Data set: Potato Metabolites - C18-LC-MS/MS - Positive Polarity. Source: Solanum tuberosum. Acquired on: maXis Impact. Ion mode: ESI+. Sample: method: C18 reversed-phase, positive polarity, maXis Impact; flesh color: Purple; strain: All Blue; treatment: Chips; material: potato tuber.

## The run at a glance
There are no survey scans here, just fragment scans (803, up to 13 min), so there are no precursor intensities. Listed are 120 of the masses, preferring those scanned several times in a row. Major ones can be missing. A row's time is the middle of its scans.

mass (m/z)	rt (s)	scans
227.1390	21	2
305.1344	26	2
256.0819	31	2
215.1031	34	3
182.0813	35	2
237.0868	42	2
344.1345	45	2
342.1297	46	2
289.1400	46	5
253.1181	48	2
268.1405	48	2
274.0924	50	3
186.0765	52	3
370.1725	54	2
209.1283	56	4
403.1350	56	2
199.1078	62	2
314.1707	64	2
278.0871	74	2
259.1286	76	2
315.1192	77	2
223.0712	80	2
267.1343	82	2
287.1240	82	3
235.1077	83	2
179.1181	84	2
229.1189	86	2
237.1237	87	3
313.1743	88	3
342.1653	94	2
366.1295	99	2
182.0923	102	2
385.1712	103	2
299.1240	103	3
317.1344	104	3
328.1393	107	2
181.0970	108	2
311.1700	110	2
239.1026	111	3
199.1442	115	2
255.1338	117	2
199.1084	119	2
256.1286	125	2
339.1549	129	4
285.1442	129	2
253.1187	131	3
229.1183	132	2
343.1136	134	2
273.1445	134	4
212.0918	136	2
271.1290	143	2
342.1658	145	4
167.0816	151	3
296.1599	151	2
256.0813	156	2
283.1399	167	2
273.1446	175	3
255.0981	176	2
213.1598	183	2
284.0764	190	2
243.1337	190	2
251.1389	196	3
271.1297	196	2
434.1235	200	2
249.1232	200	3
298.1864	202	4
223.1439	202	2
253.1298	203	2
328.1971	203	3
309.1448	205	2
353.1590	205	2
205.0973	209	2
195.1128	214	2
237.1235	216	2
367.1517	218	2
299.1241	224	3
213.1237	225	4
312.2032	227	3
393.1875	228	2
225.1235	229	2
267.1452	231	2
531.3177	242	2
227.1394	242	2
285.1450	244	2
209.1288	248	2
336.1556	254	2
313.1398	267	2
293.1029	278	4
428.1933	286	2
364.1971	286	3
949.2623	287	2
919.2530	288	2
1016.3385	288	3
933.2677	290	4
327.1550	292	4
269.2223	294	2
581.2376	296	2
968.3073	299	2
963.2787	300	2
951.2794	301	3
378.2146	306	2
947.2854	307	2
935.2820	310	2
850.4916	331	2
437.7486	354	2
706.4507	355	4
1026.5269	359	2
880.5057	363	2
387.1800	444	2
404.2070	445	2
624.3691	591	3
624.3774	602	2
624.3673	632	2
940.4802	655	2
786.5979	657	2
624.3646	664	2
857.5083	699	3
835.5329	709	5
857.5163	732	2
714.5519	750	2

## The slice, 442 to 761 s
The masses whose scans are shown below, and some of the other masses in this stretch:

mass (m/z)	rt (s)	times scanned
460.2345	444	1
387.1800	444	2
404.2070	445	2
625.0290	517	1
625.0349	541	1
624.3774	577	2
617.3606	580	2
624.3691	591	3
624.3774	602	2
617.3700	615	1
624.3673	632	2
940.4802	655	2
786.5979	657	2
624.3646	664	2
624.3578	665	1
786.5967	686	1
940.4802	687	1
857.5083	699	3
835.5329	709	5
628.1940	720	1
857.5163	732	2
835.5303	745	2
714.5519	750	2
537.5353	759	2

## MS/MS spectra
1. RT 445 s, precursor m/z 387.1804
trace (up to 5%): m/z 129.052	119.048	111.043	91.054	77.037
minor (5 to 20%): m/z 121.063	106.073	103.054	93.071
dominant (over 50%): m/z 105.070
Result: Tentatively Cc1ccc(C2OC3COC(c4ccc(C)cc4)OC3C(C(O)CO)O2)cc1 (C22H26O6, [M+H]+).
Structure candidates for C22H26O6 [M+H]+, most likely first: Cc1ccc(C2OC3COC(c4ccc(C)cc4)OC3C(C(O)CO)O2)cc1 (51%) | Cc1ccc(C2OCC(C3OC(c4ccc(C)cc4)OC3C(O)CO)O2)cc1 (5%) | Cc1ccc(C2OCC(C(O)C(O)C3COC(c4ccc(C)cc4)O3)O2)cc1 (4%) | none of these (40%)
Peak assignments: 119.048 C8H7O+ | 105.070 C8H9+ | 103.054 C8H7+

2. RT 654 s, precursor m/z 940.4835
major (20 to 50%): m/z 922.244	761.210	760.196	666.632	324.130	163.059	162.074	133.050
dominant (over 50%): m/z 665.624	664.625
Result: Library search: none. Formula: undetermined.

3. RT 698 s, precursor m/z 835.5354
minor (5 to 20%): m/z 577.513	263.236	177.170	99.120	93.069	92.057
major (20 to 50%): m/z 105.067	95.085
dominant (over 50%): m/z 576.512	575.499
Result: Ion C43H80O13P+, likely [M+H]+ of C43H79O13P; structure open. Class: Glycerophospholipids.
Peak assignments: 576.512 C37H68O4+• | 575.499 C37H67O4+ | 263.236 C18H31O+ | 95.085 C7H11+ | 93.069 C7H9+

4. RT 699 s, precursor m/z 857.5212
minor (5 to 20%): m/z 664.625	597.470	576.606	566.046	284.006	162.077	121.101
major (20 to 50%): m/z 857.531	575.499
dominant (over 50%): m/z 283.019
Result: A weak lead: PI 34:2, C43H79O13P, [M+Na]+. This ion alone may not settle the call.
Peak assignments: 121.101 C9H13+

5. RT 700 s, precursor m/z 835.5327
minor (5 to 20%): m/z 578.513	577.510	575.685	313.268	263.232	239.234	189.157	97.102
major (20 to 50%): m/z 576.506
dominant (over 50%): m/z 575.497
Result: Ion C43H80O13P+, likely [M+H]+ of C43H79O13P; structure open.
Peak assignments: 97.102 C7H13+

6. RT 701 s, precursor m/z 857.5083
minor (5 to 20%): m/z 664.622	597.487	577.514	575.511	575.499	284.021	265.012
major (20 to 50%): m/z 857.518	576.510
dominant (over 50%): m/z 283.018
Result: Likely the lipid PI 34:2 (C43H79O13P, [M+Na]+). This ion alone may not settle the call.
Peak assignments: 857.518 C43H79NaO13P+ (precursor) | 283.018 C6H13NaO9P+

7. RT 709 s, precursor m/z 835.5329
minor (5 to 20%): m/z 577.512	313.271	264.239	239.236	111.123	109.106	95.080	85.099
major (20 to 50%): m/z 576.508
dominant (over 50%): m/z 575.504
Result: Ion C43H80O13P+, likely [M+H]+ of C43H79O13P; structure open. Class: Glycerophospholipids.
Peak assignments: 575.504 C37H67O4+ | 239.236 C16H31O+

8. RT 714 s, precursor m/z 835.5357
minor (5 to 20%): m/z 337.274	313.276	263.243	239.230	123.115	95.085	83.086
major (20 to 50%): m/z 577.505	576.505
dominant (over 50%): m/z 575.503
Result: Likely the lipid PI 34:2 (C43H79O13P, [M+H]+).
Peak assignments: 577.505 C33H69O7+ | 575.503 C37H67O4+ | 337.274 C21H37O3+ | 95.085 C7H11+ | 83.086 C6H11+

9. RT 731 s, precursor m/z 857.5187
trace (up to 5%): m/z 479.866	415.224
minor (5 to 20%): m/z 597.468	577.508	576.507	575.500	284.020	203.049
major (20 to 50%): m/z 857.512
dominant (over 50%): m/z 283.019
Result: Ion C43H79NaO13P+, likely [M+Na]+ of C43H79O13P; structure open. Class: Glycerophospholipids.

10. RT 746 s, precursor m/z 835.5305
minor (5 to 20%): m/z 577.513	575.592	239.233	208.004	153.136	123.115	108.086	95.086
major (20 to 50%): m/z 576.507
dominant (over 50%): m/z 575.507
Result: Ion C43H80O13P+, likely [M+H]+ of C43H79O13P; structure open. Class: Glycerophospholipids.
Peak assignments: 575.507 C37H67O4+ | 95.086 C7H11+

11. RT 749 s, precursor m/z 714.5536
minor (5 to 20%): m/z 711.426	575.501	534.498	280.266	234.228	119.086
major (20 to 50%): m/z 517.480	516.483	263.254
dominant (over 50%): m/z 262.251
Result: Likely the lipid HexCer 34:2;O3 (C40H75NO9, [M+H]+).

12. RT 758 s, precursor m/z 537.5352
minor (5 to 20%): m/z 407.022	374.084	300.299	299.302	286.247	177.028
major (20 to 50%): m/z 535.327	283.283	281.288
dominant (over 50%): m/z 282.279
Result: Ion C34H69N2O2+, likely [M+H]+ of C34H68N2O2; structure open. Some main peaks are unassigned, so the spectrum may be mixed.

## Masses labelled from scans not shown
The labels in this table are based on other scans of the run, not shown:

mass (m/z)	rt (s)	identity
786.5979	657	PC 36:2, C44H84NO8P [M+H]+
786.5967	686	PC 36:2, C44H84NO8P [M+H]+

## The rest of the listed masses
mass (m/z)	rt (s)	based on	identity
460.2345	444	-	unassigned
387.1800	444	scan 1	tentatively Cc1ccc(C2OC3COC(c4ccc(C)cc4)OC3C(C(O)CO)O2)cc1, C22H26O6 [M+H]+
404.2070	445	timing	probably [M+NH4]+ of the molecule that gives 387.1800 (C22H26O6)
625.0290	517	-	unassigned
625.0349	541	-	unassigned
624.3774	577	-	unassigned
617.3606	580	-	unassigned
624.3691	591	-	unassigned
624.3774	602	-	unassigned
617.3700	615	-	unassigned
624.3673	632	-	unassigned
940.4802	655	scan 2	unassigned
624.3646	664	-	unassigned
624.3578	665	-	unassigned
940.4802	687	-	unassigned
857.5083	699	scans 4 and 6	likely PI 34:2, C43H79O13P [M+Na]+
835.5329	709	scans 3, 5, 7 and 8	likely PI 34:2, C43H79O13P [M+H]+
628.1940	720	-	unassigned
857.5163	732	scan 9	probably C43H79O13P [M+Na]+
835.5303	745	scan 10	probably C43H79O13P [M+H]+
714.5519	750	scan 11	likely HexCer 34:2;O3, C40H75NO9 [M+H]+
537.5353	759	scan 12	probably C34H68N2O2 [M+H]+ (the spectrum may be mixed)

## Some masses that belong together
- At 444 s, 2 masses probably come from one molecule, tentatively Cc1ccc(C2OC3COC(c4ccc(C)cc4)OC3C(C(O)CO)O2)cc1 (C22H26O6): 387.1800 [M+H]+ and 404.2070 [M+NH4]+.